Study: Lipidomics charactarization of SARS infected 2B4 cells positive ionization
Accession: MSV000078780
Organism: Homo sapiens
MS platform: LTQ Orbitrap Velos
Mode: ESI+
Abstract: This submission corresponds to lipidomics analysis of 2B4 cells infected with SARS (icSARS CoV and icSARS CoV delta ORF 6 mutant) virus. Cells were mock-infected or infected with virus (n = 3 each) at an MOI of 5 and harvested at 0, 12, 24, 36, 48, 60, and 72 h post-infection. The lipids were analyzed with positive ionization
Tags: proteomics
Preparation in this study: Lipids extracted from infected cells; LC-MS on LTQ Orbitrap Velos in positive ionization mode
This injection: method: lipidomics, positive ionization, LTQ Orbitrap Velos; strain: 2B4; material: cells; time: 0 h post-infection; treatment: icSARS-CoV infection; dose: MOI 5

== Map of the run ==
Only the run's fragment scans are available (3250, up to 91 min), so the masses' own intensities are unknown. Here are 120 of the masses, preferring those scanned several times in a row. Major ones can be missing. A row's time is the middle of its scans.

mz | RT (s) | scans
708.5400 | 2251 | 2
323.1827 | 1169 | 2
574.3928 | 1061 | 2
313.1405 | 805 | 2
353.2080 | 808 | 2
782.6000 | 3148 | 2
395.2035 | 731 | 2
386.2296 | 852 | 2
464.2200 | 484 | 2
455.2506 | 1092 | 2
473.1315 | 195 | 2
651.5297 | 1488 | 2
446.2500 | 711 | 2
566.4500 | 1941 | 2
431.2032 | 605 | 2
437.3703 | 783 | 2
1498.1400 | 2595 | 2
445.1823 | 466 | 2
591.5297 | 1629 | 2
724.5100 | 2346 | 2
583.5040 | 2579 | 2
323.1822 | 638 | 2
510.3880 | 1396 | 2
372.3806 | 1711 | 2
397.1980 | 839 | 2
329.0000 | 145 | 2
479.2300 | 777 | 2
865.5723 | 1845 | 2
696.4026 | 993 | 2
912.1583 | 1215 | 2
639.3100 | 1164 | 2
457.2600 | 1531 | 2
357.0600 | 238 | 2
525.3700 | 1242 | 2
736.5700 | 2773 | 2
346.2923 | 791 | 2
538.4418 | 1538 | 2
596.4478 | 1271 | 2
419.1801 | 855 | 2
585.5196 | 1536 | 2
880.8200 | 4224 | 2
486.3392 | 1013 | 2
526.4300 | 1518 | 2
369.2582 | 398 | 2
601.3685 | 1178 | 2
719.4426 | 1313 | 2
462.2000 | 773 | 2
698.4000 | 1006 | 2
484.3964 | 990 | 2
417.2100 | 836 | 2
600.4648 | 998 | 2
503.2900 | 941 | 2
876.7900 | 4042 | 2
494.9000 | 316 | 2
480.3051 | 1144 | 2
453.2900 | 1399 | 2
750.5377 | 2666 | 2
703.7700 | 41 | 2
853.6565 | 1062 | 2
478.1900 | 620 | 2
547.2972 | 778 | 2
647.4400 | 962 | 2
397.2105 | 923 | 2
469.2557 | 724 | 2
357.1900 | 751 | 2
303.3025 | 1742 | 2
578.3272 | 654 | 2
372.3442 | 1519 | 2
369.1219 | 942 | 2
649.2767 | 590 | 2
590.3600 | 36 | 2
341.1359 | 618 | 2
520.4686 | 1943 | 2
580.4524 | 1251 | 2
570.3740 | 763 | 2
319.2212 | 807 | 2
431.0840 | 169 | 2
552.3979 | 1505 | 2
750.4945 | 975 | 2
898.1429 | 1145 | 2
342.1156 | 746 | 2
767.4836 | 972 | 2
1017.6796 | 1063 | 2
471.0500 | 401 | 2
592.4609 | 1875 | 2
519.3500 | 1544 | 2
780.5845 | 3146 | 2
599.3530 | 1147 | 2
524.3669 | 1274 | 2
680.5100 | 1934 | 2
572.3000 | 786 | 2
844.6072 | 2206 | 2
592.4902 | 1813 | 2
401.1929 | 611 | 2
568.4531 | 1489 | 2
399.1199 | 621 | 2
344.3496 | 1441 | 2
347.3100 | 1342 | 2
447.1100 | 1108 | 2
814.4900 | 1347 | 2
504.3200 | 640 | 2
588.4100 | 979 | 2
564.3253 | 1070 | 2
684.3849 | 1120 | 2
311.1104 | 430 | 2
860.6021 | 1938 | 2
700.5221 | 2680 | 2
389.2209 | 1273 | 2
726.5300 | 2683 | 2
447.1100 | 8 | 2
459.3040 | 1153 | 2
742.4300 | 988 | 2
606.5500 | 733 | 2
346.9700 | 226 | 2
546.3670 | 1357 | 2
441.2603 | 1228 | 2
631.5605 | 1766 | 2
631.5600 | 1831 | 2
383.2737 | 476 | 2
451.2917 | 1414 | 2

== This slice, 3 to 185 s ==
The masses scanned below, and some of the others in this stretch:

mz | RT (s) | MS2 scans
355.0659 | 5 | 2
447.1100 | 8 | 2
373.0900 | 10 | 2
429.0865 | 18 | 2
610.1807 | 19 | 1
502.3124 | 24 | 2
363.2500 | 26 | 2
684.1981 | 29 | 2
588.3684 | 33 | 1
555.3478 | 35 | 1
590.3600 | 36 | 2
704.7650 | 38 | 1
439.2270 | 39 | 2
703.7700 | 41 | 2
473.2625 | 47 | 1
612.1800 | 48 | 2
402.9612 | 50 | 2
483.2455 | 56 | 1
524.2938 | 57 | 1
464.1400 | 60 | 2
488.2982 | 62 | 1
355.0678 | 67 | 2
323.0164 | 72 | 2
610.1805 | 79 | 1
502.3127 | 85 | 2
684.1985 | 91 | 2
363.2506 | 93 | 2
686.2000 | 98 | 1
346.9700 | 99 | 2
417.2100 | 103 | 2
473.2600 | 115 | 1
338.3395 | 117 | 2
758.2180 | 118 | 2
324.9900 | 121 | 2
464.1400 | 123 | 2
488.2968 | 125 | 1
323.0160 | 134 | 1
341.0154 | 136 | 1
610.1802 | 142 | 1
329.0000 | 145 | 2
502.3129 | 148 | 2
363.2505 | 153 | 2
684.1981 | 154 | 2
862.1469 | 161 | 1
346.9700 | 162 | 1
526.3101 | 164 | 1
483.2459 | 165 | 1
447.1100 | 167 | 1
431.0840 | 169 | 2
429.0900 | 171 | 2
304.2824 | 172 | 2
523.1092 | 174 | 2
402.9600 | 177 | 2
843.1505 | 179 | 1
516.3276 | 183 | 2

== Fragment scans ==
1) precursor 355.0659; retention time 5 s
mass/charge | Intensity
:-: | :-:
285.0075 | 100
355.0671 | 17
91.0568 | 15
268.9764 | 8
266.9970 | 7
Reads as siloxane background ion.

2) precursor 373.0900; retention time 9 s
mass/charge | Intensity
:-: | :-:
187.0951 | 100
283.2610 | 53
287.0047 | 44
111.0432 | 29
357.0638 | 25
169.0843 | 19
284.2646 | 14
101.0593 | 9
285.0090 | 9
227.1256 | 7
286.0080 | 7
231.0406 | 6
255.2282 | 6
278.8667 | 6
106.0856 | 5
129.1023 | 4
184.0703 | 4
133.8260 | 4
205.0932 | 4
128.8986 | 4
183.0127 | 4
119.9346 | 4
Small ions: 106.0856 C4H12NO2+, 101.0593 C5H9O2+. No confident formula. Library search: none.

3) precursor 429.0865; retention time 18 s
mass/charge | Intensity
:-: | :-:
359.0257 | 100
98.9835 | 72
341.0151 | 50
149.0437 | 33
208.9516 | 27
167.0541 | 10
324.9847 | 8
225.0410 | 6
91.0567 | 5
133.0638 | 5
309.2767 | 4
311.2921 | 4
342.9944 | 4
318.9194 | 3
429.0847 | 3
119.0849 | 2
Reads as siloxane background ion.

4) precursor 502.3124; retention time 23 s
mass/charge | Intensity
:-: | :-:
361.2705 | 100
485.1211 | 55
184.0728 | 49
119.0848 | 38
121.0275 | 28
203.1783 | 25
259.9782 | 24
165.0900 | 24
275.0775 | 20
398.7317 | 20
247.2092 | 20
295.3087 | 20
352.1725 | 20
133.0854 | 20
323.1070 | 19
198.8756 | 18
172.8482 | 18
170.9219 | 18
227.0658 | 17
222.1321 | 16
Small ions: 133.0854 C6H13O3+, 119.0848 C9H11+. No confident formula. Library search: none.

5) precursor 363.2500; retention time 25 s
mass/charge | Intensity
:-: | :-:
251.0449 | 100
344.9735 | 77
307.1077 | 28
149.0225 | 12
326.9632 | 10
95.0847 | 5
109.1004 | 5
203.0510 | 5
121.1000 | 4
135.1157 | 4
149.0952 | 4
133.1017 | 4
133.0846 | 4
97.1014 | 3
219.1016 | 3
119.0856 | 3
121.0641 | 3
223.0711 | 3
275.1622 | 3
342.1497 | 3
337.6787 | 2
Tentative composition C22H35O4+. Much of the strong signal is not assigned to this ion.

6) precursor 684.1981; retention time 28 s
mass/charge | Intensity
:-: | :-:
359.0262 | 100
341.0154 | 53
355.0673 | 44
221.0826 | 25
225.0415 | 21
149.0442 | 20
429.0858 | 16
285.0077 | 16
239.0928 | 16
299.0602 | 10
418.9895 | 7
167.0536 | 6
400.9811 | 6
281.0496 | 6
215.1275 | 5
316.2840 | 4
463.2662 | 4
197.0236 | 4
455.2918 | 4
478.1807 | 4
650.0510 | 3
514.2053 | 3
Reads as siloxane background ion.

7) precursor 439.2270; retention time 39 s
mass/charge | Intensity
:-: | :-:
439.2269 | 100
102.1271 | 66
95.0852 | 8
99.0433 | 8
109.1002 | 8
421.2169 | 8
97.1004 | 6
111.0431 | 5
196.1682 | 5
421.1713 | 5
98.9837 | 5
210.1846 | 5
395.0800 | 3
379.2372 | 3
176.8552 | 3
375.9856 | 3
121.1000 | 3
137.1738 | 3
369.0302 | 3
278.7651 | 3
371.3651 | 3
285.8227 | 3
Mass differences fit H2O to 421.2169. Small ions: 109.1002 C8H13+, 102.1271 C6H16N+, 97.1004 C7H13+, 95.0852 C7H11+. Formula candidates: C18H35N2O10+, score 0.17. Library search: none.

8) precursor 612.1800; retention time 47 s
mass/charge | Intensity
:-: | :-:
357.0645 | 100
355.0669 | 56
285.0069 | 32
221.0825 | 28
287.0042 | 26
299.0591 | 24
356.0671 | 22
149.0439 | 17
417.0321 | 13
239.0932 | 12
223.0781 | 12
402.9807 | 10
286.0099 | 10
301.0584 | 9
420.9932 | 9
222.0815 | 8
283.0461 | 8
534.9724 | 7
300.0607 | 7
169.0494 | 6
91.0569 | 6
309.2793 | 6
Reads as siloxane background ion.

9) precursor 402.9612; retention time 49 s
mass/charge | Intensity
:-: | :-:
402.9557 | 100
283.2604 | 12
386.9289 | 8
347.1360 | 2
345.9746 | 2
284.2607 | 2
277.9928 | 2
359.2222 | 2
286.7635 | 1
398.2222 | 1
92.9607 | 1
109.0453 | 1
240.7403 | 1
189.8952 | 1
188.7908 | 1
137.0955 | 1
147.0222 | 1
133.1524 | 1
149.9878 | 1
Reads as inorganic or metal-containing ion. This scan alone may not settle the call.

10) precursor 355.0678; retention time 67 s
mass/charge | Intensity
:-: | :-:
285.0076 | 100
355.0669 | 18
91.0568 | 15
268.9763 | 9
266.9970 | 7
Reads as siloxane background ion.

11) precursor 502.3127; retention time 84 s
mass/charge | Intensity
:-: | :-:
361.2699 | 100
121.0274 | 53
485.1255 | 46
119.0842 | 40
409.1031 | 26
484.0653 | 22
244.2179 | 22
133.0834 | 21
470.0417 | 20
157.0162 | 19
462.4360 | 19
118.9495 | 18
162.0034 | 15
Tentative composition C29H44NO6+. This scan alone may not settle the call.
Annotated peaks:
m/z 119.0842 C9H11+
m/z 121.0274 C7H5O2+
m/z 244.2179 C18H28+•
m/z 361.2699 C23H37O3+

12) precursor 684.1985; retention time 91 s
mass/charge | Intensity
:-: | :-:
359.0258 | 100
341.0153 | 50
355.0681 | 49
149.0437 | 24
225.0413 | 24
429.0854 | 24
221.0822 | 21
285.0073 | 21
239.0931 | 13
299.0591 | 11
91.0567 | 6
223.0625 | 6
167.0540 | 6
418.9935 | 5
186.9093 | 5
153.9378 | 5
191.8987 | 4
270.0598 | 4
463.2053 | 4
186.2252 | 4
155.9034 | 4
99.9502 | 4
Reads as siloxane background ion.

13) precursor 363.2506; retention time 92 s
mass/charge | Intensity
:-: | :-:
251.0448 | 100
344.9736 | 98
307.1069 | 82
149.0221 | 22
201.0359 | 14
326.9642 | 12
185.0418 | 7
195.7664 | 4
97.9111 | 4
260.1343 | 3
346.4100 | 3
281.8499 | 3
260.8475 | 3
Tentative composition C22H35O4+. Much of the strong signal is not assigned to this ion.

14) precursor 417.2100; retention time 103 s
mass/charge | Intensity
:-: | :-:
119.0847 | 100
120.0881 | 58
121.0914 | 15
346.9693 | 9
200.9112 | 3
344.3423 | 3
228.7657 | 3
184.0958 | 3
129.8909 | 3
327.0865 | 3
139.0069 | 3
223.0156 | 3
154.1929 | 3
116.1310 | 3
Small ions: 119.0847 C9H11+. Formula candidates: C21H29N4O5+, score 0.10. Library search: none.

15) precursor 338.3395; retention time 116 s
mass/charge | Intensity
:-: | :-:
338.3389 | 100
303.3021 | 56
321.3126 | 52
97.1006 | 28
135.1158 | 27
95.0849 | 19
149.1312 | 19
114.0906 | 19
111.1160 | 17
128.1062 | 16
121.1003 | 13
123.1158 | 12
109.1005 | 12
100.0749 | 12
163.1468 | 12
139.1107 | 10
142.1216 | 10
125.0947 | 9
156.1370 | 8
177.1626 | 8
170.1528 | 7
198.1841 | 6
Ion C22H44NO+, likely [M+H]+ of C22H43NO; structure open.
Annotated peaks:
m/z 95.0849 C7H11+
m/z 97.1006 C7H13+
m/z 100.0749 C5H10NO+
m/z 109.1005 C8H13+
m/z 111.1160 C8H15+
m/z 114.0906 C6H12NO+
m/z 121.1003 C9H13+
m/z 123.1158 C9H15+
m/z 125.0947 C8H13O+
m/z 128.1062 C7H14NO+
m/z 135.1158 C10H15+
m/z 139.1107 C9H15O+
m/z 142.1216 C8H16NO+
m/z 149.1312 C11H17+
m/z 156.1370 C9H18NO+
m/z 163.1468 C12H19+
m/z 170.1528 C10H20NO+
m/z 177.1626 C13H21+
m/z 198.1841 C12H24NO+
m/z 303.3021 C22H39+
m/z 321.3126 C22H41O+
m/z 338.3389 C22H44NO+ (precursor)

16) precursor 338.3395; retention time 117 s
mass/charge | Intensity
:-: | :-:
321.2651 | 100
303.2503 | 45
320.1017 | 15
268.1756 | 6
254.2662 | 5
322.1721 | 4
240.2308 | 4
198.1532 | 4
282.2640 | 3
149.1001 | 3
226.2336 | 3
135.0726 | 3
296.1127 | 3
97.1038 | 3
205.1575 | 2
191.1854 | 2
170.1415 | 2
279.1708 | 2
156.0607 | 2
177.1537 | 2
Composition C22H44NO+; not identified further. This scan alone may not settle the call. Much of the strong signal is not assigned to this ion.

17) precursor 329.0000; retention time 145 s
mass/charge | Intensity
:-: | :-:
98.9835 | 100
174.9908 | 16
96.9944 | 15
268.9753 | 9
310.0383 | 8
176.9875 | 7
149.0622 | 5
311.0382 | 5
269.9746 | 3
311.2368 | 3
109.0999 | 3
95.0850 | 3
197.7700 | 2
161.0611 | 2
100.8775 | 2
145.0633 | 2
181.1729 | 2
Tentative composition C10H14KN2O4S2+.
Ranked candidates for C10H14N2O4S2 [M+K]+:
sultiame, NS(=O)(=O)c1ccc(N2CCCCS2(=O)=O)cc1, p=0.43
not listed, p=0.57
Annotated peaks:
m/z 96.9944 CH5O3S+
m/z 98.9835 C2H4KO2+
m/z 149.0622 C6H13O2S+
m/z 176.9875 C6H6KN2S+

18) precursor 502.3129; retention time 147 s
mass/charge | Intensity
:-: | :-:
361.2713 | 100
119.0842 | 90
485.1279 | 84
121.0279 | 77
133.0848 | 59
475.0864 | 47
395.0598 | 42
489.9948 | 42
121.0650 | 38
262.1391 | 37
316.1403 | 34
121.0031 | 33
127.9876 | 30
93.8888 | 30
Tentative composition C29H44NO6+. This scan alone may not settle the call.

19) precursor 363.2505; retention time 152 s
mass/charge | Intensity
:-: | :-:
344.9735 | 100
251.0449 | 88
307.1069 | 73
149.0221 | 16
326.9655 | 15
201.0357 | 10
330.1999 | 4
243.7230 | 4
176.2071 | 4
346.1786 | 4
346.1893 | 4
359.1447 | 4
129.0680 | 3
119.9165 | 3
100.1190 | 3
Tentative composition C22H35O4+. Much of the strong signal is not assigned to this ion.

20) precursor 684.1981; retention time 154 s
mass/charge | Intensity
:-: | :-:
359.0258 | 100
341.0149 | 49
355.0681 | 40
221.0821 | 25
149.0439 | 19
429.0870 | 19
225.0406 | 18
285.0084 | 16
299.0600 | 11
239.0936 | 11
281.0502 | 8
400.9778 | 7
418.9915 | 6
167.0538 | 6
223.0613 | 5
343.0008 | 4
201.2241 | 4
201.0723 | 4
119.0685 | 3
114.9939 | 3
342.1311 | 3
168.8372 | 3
Reads as siloxane background ion.

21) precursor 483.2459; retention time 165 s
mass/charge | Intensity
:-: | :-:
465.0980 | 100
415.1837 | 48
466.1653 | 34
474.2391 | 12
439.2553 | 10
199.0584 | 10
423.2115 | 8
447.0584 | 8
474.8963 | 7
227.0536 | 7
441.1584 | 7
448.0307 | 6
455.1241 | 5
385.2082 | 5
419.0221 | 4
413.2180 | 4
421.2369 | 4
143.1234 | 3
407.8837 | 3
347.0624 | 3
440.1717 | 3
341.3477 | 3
Mass differences fit CO2 to 439.2553, C5H8 to 415.1837. No confident formula. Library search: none.

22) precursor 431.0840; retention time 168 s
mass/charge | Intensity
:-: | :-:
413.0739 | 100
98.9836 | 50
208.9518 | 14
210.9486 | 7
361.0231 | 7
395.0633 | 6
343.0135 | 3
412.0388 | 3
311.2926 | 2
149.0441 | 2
Reads as inorganic or metal-containing ion. This scan alone may not settle the call.

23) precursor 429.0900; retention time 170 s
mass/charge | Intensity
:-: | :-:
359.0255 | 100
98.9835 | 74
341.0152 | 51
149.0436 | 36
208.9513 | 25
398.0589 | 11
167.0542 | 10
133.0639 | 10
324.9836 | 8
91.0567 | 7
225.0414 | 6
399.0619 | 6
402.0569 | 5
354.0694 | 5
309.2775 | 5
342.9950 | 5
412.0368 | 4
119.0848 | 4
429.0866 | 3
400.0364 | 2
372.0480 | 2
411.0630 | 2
Reads as siloxane background ion.

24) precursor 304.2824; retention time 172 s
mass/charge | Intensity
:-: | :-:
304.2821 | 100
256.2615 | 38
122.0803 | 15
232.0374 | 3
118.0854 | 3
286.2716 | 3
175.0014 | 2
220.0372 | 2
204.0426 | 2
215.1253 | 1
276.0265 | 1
Tentatively N,N-bis(2-hydroxyethyl)tridecan-1-amine oxide, CCCCCCCCCCCCC[N+]([O-])(CCO)CCO or a related isomer (C17H37NO3, [M+H]+).
Annotated peaks:
m/z 118.0854 C5H12NO2+
m/z 122.0803 C4H12NO3+
m/z 256.2615 C16H34NO+
m/z 286.2716 C17H36NO2+
m/z 304.2821 C17H38NO3+ (precursor)

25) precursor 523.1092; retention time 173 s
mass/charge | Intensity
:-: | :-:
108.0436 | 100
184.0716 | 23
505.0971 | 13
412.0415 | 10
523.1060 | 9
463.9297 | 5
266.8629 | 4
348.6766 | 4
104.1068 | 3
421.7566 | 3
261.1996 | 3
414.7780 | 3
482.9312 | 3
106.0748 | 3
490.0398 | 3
Mass differences fit H2O to 505.0971. Formula candidates: C29H19N2O8+, score 0.62; C21H23N4O10S+, score 0.23; C27H20N2NaO8+, score 0.14. The first would be C29H18N2O8 as [M+H]+. If C29H19N2O8+: fragments: 505.0971 C29H17N2O7+, 108.0436 C6H6NO+. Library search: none.

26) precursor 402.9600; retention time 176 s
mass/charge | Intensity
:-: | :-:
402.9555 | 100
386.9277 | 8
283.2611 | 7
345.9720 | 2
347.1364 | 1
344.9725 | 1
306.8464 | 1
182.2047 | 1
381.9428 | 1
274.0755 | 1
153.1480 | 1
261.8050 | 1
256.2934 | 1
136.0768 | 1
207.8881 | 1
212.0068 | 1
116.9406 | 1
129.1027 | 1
Reads as inorganic or metal-containing ion.

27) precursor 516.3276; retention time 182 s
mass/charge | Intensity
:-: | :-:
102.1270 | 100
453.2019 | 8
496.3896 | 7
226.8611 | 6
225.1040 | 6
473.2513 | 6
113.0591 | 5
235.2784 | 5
Small ions: 113.0591 C6H9O2+, 102.1270 C6H16N+. Formula candidates: C30H46NO6+, score 0.19. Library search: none.

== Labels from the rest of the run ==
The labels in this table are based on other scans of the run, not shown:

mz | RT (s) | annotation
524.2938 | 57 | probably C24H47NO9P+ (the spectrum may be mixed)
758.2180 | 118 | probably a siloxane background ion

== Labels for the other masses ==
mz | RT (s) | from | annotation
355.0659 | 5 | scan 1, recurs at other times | probably a siloxane background ion (perhaps background, or a peak's tail)
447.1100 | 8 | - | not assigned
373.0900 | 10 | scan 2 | not assigned
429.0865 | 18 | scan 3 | probably a siloxane background ion
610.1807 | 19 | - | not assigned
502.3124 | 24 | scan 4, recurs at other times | not assigned (perhaps background, or a peak's tail)
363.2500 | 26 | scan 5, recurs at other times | tentatively C22H35O4+ (the spectrum may be mixed) (perhaps background, or a peak's tail)
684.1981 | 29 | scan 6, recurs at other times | probably a siloxane background ion (perhaps background, or a peak's tail)
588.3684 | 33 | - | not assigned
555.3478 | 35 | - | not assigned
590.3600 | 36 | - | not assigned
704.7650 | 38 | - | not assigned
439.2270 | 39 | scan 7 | not assigned
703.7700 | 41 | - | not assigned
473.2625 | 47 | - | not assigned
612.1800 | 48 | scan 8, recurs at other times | probably a siloxane background ion (perhaps background, or a peak's tail)
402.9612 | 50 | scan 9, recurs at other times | probably an inorganic or metal-containing ion (perhaps background, or a peak's tail)
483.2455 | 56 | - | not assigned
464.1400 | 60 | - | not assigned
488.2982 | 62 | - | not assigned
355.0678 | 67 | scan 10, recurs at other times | probably a siloxane background ion (perhaps background, or a peak's tail)
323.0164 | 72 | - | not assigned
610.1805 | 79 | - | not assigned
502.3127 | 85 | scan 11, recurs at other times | tentatively C29H44NO6+ (perhaps background, or a peak's tail)
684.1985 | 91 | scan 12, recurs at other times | probably a siloxane background ion (perhaps background, or a peak's tail)
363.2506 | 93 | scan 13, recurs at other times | tentatively C22H35O4+ (the spectrum may be mixed) (perhaps background, or a peak's tail)
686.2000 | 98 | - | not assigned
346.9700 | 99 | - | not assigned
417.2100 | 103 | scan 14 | not assigned
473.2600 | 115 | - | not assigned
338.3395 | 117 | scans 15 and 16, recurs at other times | probably C22H43NO [M+H]+ (perhaps background, or a peak's tail)
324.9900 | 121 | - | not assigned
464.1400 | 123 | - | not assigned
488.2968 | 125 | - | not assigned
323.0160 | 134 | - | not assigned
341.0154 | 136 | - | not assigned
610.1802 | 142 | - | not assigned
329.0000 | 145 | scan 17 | tentatively C10H14KN2O4S2+
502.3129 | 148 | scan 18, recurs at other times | tentatively C29H44NO6+ (perhaps background, or a peak's tail)
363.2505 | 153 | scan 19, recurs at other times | tentatively C22H35O4+ (the spectrum may be mixed) (perhaps background, or a peak's tail)
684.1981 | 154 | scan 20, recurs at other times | probably a siloxane background ion (perhaps background, or a peak's tail)
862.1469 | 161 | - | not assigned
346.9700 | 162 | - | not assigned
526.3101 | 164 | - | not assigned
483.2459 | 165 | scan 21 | not assigned
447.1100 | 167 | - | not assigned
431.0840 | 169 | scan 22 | probably an inorganic or metal-containing ion
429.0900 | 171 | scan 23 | probably a siloxane background ion
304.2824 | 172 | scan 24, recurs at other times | tentatively N,N-bis(2-hydroxyethyl)tridecan-1-amine oxide or an isomer, C17H37NO3 [M+H]+, usually a lab contaminant (perhaps background, or a peak's tail)
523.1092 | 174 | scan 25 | not assigned
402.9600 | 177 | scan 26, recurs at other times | probably an inorganic or metal-containing ion (perhaps background, or a peak's tail)
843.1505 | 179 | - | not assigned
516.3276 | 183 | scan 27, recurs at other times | not assigned (perhaps background, or a peak's tail)